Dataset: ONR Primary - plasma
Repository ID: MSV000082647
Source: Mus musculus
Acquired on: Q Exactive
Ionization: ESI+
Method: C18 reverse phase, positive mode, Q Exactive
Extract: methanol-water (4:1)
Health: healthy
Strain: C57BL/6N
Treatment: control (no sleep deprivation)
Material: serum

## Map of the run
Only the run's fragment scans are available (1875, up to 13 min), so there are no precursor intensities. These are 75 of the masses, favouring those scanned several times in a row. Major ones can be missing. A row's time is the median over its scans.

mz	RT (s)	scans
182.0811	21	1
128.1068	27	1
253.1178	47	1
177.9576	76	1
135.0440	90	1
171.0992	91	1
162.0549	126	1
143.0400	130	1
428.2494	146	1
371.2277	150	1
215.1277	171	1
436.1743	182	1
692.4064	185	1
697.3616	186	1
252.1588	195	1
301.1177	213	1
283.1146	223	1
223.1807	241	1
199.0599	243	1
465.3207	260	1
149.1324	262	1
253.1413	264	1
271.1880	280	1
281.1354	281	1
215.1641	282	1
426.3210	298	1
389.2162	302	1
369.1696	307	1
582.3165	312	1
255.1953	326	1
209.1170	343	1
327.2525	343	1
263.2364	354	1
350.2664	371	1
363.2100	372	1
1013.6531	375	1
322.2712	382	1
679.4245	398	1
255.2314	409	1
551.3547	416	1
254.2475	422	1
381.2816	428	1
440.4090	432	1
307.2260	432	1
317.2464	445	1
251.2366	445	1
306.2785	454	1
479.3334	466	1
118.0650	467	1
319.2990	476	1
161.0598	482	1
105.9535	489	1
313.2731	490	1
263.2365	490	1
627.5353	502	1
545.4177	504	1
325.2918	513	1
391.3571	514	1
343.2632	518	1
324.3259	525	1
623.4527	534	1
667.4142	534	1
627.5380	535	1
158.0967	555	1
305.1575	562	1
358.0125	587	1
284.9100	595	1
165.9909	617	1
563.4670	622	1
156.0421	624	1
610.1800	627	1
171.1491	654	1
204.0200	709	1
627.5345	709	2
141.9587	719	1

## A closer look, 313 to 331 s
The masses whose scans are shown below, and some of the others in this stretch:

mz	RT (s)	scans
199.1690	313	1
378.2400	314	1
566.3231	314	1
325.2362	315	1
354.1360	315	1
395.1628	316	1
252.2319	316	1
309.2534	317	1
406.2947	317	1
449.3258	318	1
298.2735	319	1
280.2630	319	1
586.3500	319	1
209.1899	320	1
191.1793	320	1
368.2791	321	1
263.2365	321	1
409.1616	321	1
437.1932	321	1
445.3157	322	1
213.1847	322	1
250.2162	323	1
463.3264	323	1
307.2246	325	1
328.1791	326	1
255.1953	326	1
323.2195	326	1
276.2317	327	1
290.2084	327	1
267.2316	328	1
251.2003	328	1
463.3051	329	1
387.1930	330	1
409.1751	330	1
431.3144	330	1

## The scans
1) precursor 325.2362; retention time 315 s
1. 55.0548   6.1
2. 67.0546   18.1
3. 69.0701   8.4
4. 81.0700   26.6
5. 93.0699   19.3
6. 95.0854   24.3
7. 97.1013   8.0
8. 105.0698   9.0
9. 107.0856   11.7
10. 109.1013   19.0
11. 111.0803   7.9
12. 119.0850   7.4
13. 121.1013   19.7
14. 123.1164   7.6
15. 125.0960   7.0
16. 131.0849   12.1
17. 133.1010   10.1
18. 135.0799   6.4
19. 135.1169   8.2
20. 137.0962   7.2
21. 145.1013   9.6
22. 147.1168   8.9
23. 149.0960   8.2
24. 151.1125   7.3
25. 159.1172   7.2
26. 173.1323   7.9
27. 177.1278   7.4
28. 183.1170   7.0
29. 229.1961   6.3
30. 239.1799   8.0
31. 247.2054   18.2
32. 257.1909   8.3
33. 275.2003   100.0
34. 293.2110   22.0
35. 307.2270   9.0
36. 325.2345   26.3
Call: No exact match. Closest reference: FA 18:2;O3 ([M+H-H2O]+ 311.2217), shifted by +14.0157 (+CH2). 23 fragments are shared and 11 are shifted. That gives C19H33O4+. Likely change: one more CH2 (methylated form or homolog). Treat the relationship as a lead only.
Annotated peaks:
325.2345: C19H33O4+ (precursor)
307.2270: C19H31O3+ (loss of H2O)
293.2110: C18H29O3+ (loss of CH4O)
275.2003: C18H27O2+
257.1909: C18H25O+
239.1799: C18H23+
177.1278: C12H17O+
173.1323: C13H17+
159.1172: C12H15+
151.1125: C10H15O+
149.0960: C10H13O+
147.1168: C11H15+
145.1013: C11H13+
137.0962: C9H13O+
135.1169: C10H15+
135.0799: C9H11O+
133.1010: C10H13+
131.0849: C10H11+
125.0960: C8H13O+
123.1164: C9H15+
121.1013: C9H13+
119.0850: C9H11+
111.0803: C7H11O+
109.1013: C8H13+
107.0856: C8H11+
105.0698: C8H9+
97.1013: C7H13+
95.0854: C7H11+
93.0699: C7H9+
81.0700: C6H9+
69.0701: C5H9+
67.0546: C5H7+
55.0548: C4H7+

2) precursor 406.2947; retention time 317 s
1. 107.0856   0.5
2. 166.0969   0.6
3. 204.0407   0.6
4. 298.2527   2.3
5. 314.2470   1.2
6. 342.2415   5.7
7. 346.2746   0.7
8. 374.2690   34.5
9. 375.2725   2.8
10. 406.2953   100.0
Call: C24H40NO4+; most likely C24H39NO4 as [M+H]+. No structure assigned. (p = 0.99). Class: Prenol lipids.
Annotated peaks:
406.2953: C24H40NO4+ (precursor)
374.2690: C23H36NO3+ (loss of CH4O)
342.2415: C22H32NO2+
298.2527: C21H32N+
Structure candidates for C24H39NO4 [M+H]+, most likely first:
CCN1CC2(C)CCC(OC)C34C5CC6C(OC)CC(OC)(C(CC23)C14)C5C6O, p=0.14
something else, p=0.86

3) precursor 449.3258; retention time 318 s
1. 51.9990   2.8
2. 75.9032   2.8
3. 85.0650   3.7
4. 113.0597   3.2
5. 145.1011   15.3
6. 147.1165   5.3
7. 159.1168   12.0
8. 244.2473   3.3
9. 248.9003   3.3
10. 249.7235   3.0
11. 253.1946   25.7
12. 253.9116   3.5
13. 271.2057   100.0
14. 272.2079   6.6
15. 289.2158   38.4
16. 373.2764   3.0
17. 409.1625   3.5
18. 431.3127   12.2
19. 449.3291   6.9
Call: C27H45O5+; most likely C27H44O5 as [M+H]+. No structure assigned. (p = 0.98).
Annotated peaks:
449.3291: C27H45O5+ (precursor)
289.2158: C19H29O2+
271.2057: C19H27O+
159.1168: C12H15+
147.1165: C11H15+
145.1011: C11H13+
Structure candidates for C27H44O5 [M+H]+, most likely first:
Asperagenin, CC1C2C(CC3C4CC(O)C5CC(O)CCC5(C)C4CCC32C)OC12CCC(C)(O)CO2, p=0.07
CC1C2C(CC3C4CCC5CC(O)CC(O)C5(C)C4CCC32C)OC12CCC(C)(O)CO2, p=0.03
something else, p=0.90

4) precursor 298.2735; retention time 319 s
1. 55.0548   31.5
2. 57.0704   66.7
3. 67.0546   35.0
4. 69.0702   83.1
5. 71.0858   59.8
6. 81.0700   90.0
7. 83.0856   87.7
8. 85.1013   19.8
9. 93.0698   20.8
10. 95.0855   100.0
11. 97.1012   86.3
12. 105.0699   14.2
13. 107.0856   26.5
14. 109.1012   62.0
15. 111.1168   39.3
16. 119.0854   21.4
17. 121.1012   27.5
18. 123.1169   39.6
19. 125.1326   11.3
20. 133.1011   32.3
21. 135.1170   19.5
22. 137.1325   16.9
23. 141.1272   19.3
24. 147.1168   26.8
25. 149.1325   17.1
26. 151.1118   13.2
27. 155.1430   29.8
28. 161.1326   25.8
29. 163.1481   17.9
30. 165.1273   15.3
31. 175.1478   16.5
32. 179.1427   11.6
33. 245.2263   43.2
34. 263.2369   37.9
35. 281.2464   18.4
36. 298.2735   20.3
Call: The ion is C18H36NO2+. (p = 1.00).
Annotated peaks:
298.2735: C18H36NO2+ (precursor)
281.2464: C18H33O2+ (loss of NH3)
263.2369: C18H31O+ (loss of H2O + NH3)
245.2263: C18H29+ (loss of 2 H2O + NH3)
163.1481: C12H19+
161.1326: C12H17+
155.1430: C10H19O+
151.1118: C10H15O+
149.1325: C11H17+
147.1168: C11H15+
141.1272: C9H17O+
137.1325: C10H17+
135.1170: C10H15+
133.1011: C10H13+
125.1326: C9H17+
123.1169: C9H15+
121.1012: C9H13+
119.0854: C9H11+
111.1168: C8H15+
109.1012: C8H13+
107.0856: C8H11+
105.0699: C8H9+
97.1012: C7H13+
95.0855: C7H11+
93.0698: C7H9+
85.1013: C6H13+
83.0856: C6H11+
81.0700: C6H9+
71.0858: C5H11+
69.0702: C5H9+
67.0546: C5H7+
57.0704: C4H9+
55.0548: C4H7+

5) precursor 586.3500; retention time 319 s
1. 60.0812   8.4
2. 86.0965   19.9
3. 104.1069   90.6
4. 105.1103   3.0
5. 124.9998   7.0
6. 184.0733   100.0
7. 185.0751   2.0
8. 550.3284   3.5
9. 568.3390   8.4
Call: Lipid PC 22:4 (C30H52NO8P, [M+H]+); chains and positions are not fixed. (p = 0.96).
Annotated peaks:
568.3390: C30H51NO7P+ (loss of H2O)
184.0733: C5H15NO4P+
124.9998: C2H6O4P+
104.1069: C5H14NO+
86.0965: C5H12N+
60.0812: C3H10N+

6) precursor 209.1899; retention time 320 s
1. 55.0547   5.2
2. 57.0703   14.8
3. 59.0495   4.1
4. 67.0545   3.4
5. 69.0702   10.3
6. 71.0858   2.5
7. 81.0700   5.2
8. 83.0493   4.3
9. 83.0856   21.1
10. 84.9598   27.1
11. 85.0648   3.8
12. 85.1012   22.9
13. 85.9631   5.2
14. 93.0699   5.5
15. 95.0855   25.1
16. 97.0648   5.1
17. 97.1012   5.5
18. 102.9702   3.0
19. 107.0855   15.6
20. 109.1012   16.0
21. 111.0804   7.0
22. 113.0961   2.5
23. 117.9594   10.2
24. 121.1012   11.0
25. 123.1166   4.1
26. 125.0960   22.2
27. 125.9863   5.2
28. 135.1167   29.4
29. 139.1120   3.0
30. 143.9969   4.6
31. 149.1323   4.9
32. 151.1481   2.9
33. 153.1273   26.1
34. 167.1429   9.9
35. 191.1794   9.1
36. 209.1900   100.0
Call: The ion is C14H25O+. (p = 1.00).
Annotated peaks:
209.1900: C14H25O+ (precursor)
191.1794: C14H23+ (loss of H2O)
167.1429: C11H19O+ (loss of C3H6)
153.1273: C10H17O+ (loss of C4H8)
151.1481: C11H19+ (loss of C3H6O)
149.1323: C11H17+ (loss of C3H8O)
139.1120: C9H15O+ (loss of C5H10)
135.1167: C10H15+ (loss of C4H10O)
125.0960: C8H13O+ (loss of C6H12)
123.1166: C9H15+ (loss of C5H10O)
121.1012: C9H13+ (loss of C5H12O)
113.0961: C7H13O+ (loss of C7H12)
111.0804: C7H11O+ (loss of C7H14)
109.1012: C8H13+
107.0855: C8H11+
97.1012: C7H13+
97.0648: C6H9O+
95.0855: C7H11+
93.0699: C7H9+
85.1012: C6H13+
85.0648: C5H9O+
83.0856: C6H11+
83.0493: C5H7O+
81.0700: C6H9+
71.0858: C5H11+
69.0702: C5H9+
67.0545: C5H7+
59.0495: C3H7O+
57.0703: C4H9+
55.0547: C4H7+

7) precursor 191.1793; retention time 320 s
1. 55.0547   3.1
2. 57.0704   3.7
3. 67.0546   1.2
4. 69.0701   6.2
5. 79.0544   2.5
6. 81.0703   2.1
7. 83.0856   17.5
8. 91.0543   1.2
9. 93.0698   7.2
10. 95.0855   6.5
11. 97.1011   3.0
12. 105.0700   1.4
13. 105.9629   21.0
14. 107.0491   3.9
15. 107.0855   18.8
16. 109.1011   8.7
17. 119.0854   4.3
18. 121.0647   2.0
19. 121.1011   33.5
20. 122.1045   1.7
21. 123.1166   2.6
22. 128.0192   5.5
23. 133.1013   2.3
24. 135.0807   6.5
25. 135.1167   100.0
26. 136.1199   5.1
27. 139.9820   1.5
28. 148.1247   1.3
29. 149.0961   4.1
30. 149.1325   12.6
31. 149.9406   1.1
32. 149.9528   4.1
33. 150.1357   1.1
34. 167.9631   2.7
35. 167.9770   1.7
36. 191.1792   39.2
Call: The ion is C14H23+. (p = 1.00).
Annotated peaks:
191.1792: C14H23+ (precursor)
149.1325: C11H17+ (loss of C3H6)
135.1167: C10H15+ (loss of C4H8)
121.1011: C9H13+ (loss of C5H10)
119.0854: C9H11+ (loss of C5H12)
109.1011: C8H13+ (loss of C6H10)
107.0855: C8H11+ (loss of C6H12)
95.0855: C7H11+ (loss of C7H12)
93.0698: C7H9+ (loss of C7H14)
83.0856: C6H11+
69.0701: C5H9+

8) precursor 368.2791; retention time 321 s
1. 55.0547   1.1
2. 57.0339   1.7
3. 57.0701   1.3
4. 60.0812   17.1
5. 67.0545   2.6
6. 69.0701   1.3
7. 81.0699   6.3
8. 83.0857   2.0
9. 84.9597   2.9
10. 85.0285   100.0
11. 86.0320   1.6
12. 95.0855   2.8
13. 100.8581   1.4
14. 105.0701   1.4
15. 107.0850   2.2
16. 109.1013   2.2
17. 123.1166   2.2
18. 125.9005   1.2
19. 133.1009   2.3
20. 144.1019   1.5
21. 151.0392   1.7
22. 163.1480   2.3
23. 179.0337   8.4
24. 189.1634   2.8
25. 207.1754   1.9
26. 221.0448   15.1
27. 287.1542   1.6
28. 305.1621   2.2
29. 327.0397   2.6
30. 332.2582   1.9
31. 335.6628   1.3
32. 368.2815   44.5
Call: The ion is C21H38NO4+. (p = 1.00). Class: Fatty Acyls.
Annotated peaks:
368.2815: C21H38NO4+ (precursor)
85.0285: C4H5O2+
81.0699: C6H9+
60.0812: C3H10N+

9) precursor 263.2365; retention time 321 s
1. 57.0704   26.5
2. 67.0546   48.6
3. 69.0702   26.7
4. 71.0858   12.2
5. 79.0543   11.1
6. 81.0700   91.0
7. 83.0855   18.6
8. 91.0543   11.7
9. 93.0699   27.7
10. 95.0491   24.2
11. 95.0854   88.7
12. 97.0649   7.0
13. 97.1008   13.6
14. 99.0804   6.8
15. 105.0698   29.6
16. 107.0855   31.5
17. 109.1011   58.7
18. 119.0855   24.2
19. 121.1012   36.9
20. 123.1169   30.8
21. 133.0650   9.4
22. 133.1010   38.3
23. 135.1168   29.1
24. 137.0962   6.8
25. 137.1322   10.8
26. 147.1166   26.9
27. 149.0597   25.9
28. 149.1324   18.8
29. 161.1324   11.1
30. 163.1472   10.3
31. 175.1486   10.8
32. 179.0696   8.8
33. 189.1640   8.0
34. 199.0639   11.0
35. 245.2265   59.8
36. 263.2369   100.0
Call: The ion is C18H31O+. (p = 1.00). Class: Fatty Acyls.
Annotated peaks:
263.2369: C18H31O+ (precursor)
245.2265: C18H29+ (loss of H2O)
189.1640: C14H21+ (loss of C4H10O)
175.1486: C13H19+ (loss of C5H12O)
163.1472: C12H19+
161.1324: C12H17+
149.1324: C11H17+
147.1166: C11H15+
137.1322: C10H17+
137.0962: C9H13O+
135.1168: C10H15+
133.1010: C10H13+
123.1169: C9H15+
121.1012: C9H13+
119.0855: C9H11+
109.1011: C8H13+
107.0855: C8H11+
105.0698: C8H9+
99.0804: C6H11O+
97.1008: C7H13+
97.0649: C6H9O+
95.0854: C7H11+
95.0491: C6H7O+
93.0699: C7H9+
91.0543: C7H7+
83.0855: C6H11+
81.0700: C6H9+
79.0543: C6H7+
71.0858: C5H11+
69.0702: C5H9+
67.0546: C5H7+
57.0704: C4H9+

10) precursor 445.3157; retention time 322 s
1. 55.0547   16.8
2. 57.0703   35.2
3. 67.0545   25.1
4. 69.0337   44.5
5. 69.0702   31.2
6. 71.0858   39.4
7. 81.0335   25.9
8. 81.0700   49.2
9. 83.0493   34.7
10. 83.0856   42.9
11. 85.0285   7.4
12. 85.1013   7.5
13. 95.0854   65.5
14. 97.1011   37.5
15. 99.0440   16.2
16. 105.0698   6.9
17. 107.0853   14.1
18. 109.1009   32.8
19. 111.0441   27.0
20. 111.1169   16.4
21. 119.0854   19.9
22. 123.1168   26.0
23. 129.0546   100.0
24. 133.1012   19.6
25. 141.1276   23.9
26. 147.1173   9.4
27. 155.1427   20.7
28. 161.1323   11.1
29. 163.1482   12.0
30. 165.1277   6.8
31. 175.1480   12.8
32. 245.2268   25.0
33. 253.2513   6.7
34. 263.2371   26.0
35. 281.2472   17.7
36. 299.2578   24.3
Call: The ion is C24H45O7+. (p = 0.91).
Annotated peaks:
299.2578: C18H35O3+
281.2472: C18H33O2+
263.2371: C18H31O+
175.1480: C13H19+
165.1277: C11H17O+
163.1482: C12H19+
161.1323: C12H17+
155.1427: C10H19O+
147.1173: C11H15+
141.1276: C9H17O+
133.1012: C10H13+
129.0546: C6H9O3+
123.1168: C9H15+
119.0854: C9H11+
111.1169: C8H15+
111.0441: C6H7O2+
109.1009: C8H13+
107.0853: C8H11+
105.0698: C8H9+
99.0440: C5H7O2+
97.1011: C7H13+
95.0854: C7H11+
85.1013: C6H13+
85.0285: C4H5O2+
83.0856: C6H11+
83.0493: C5H7O+
81.0700: C6H9+
81.0335: C5H5O+
71.0858: C5H11+
69.0702: C5H9+
69.0337: C4H5O+
67.0545: C5H7+
57.0703: C4H9+
55.0547: C4H7+

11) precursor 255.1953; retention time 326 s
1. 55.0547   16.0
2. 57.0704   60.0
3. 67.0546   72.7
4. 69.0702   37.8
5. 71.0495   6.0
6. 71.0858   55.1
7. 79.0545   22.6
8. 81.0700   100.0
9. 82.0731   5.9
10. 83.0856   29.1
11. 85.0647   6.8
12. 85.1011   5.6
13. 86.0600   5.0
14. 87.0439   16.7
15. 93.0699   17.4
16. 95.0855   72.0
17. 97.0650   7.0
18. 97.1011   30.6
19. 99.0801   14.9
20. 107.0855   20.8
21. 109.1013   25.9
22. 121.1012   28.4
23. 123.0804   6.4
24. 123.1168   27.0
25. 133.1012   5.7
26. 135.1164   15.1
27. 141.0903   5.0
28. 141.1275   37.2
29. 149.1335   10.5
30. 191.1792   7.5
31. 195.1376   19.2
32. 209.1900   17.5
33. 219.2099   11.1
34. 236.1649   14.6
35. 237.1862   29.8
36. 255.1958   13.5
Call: Level 3: related to the [M+H-H2O]+ ion of 8-hydroxy-8-(3-octyloxiran-2-yl)octanoic acid, CCCCCCCCC1OC1C(O)CCCCCCC(=O)O, with -C3H6 (-42.0470 Da). 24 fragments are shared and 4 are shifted. Ion formula C15H27O3+. The formula is firmer than the structure.
Annotated peaks:
255.1958: C15H27O3+ (precursor)
209.1900: C14H25O+ (loss of CH2O2)
191.1792: C14H23+ (loss of CH2O2 + H2O)
141.1275: C9H17O+
141.0903: C8H13O2+
135.1164: C10H15+
123.1168: C9H15+
123.0804: C8H11O+
121.1012: C9H13+
109.1013: C8H13+
107.0855: C8H11+
99.0801: C6H11O+
97.1011: C7H13+
97.0650: C6H9O+
95.0855: C7H11+
93.0699: C7H9+
85.1011: C6H13+
85.0647: C5H9O+
83.0856: C6H11+
81.0700: C6H9+
79.0545: C6H7+
71.0858: C5H11+
69.0702: C5H9+
67.0546: C5H7+
57.0704: C4H9+
55.0547: C4H7+

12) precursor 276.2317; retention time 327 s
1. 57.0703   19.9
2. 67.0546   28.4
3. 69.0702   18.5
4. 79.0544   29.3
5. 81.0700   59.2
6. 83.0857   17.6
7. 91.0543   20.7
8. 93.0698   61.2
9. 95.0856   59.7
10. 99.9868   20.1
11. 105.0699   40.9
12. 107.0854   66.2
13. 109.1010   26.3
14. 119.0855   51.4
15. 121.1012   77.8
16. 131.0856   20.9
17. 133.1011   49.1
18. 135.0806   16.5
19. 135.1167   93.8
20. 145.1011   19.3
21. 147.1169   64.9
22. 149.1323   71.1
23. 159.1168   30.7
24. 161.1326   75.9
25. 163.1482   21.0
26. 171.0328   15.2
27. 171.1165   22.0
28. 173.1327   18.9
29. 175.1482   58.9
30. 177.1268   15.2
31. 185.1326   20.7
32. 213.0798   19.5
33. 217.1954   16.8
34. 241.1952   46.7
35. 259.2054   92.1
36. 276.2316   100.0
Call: The ion is C18H30NO+. (p = 0.97).
Annotated peaks:
276.2316: C18H30NO+ (precursor)
259.2054: C18H27O+ (loss of NH3)
241.1952: C18H25+ (loss of H2O + NH3)
217.1954: C16H25+ (loss of C2H5NO)
177.1268: C12H17O+ (loss of C6H13N)
175.1482: C13H19+
173.1327: C13H17+
163.1482: C12H19+
161.1326: C12H17+
159.1168: C12H15+
149.1323: C11H17+
147.1169: C11H15+
145.1011: C11H13+
135.1167: C10H15+
135.0806: C9H11O+
133.1011: C10H13+
131.0856: C10H11+
121.1012: C9H13+
119.0855: C9H11+
109.1010: C8H13+
107.0854: C8H11+
105.0699: C8H9+
95.0856: C7H11+
93.0698: C7H9+
91.0543: C7H7+
83.0857: C6H11+
81.0700: C6H9+
79.0544: C6H7+
69.0702: C5H9+
67.0546: C5H7+
57.0703: C4H9+

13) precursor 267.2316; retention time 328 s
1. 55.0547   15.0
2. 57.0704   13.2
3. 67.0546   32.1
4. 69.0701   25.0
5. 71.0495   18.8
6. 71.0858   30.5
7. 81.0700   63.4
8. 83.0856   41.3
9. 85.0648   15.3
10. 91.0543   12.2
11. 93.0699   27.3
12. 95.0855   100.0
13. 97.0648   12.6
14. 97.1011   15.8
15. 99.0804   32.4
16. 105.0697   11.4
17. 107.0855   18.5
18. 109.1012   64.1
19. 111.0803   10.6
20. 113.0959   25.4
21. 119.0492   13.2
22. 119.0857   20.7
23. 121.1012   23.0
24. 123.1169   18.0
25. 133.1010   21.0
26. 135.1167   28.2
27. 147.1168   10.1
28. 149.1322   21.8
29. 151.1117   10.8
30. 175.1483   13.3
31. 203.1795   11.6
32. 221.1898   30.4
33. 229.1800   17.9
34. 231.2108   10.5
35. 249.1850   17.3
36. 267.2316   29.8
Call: Level 3: related to FA 18:1, with -CH4 (-16.0313 Da). 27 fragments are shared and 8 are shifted. So [M+H]+ of C17H30O2. Treat the relationship as a lead only.
Annotated peaks:
267.2316: C17H31O2+ (precursor)
231.2108: C17H27+ (loss of 2 H2O)
203.1795: C15H23+
151.1117: C10H15O+
149.1322: C11H17+
135.1167: C10H15+
133.1010: C10H13+
123.1169: C9H15+
121.1012: C9H13+
119.0857: C9H11+
113.0959: C7H13O+
111.0803: C7H11O+
109.1012: C8H13+
107.0855: C8H11+
105.0697: C8H9+
99.0804: C6H11O+
97.1011: C7H13+
97.0648: C6H9O+
95.0855: C7H11+
93.0699: C7H9+
91.0543: C7H7+
85.0648: C5H9O+
83.0856: C6H11+
81.0700: C6H9+
71.0858: C5H11+
71.0495: C4H7O+
69.0701: C5H9+
67.0546: C5H7+
57.0704: C4H9+
55.0547: C4H7+

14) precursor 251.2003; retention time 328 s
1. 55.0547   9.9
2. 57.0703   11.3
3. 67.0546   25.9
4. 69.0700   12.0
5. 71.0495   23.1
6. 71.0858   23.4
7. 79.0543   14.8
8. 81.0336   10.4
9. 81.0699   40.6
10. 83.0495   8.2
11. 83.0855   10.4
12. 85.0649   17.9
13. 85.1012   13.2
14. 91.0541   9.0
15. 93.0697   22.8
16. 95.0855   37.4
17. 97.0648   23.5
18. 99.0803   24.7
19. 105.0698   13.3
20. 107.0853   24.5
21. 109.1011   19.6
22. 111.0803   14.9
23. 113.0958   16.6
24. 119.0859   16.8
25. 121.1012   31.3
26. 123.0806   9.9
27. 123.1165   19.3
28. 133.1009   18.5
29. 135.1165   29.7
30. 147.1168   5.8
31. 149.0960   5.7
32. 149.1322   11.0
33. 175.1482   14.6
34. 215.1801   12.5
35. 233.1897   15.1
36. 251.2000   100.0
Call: C16H27O2+; most likely C16H26O2 as [M+H]+. No structure assigned. (p = 0.82).
Annotated peaks:
251.2000: C16H27O2+ (precursor)
233.1897: C16H25O+ (loss of H2O)
215.1801: C16H23+ (loss of 2 H2O)
175.1482: C13H19+ (loss of C3H8O2)
149.1322: C11H17+
149.0960: C10H13O+
147.1168: C11H15+
135.1165: C10H15+
133.1009: C10H13+
123.1165: C9H15+
123.0806: C8H11O+
121.1012: C9H13+
119.0859: C9H11+
113.0958: C7H13O+
111.0803: C7H11O+
109.1011: C8H13+
107.0853: C8H11+
105.0698: C8H9+
99.0803: C6H11O+
97.0648: C6H9O+
95.0855: C7H11+
93.0697: C7H9+
91.0541: C7H7+
85.1012: C6H13+
85.0649: C5H9O+
83.0855: C6H11+
83.0495: C5H7O+
81.0699: C6H9+
81.0336: C5H5O+
79.0543: C6H7+
71.0858: C5H11+
71.0495: C4H7O+
69.0700: C5H9+
67.0546: C5H7+
57.0703: C4H9+
55.0547: C4H7+

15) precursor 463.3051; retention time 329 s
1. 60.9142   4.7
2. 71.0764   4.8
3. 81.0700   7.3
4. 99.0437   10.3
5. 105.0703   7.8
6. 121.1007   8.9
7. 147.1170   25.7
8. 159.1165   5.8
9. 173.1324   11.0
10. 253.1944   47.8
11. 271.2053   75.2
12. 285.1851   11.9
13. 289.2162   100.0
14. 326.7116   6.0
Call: C27H43O6+; most likely C27H42O6 as [M+H]+. No structure assigned. (p = 0.95).
Annotated peaks:
289.2162: C19H29O2+
285.1851: C19H25O2+
271.2053: C19H27O+
253.1944: C19H25+
173.1324: C13H17+
159.1165: C12H15+
147.1170: C11H15+
121.1007: C9H13+
105.0703: C8H9+
99.0437: C5H7O2+
81.0700: C6H9+

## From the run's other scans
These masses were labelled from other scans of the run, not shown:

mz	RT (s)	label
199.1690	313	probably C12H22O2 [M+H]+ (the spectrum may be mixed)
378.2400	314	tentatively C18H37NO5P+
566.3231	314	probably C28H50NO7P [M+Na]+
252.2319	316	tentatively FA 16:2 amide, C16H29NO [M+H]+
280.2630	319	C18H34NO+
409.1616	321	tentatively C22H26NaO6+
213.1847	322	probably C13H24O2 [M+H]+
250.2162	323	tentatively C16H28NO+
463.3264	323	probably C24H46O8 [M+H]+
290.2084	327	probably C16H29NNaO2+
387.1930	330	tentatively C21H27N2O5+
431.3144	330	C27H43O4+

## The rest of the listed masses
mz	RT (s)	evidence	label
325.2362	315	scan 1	C19H33O4+
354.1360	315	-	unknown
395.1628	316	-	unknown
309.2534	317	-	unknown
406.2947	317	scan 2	probably C24H39NO4 [M+H]+
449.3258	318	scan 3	probably C27H44O5 [M+H]+
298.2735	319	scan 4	C18H36NO2+
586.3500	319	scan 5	PC 22:4, C30H52NO8P [M+H]+
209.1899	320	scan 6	C14H25O+
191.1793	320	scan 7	C14H23+
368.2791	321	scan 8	C21H38NO4+
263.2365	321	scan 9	C18H31O+
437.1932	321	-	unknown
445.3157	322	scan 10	C24H45O7+
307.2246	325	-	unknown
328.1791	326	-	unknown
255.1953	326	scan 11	C15H27O3+
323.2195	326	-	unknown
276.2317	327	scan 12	C18H30NO+
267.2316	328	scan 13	probably C17H30O2 [M+H]+
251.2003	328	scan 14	probably C16H26O2 [M+H]+
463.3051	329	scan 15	probably C27H42O6 [M+H]+
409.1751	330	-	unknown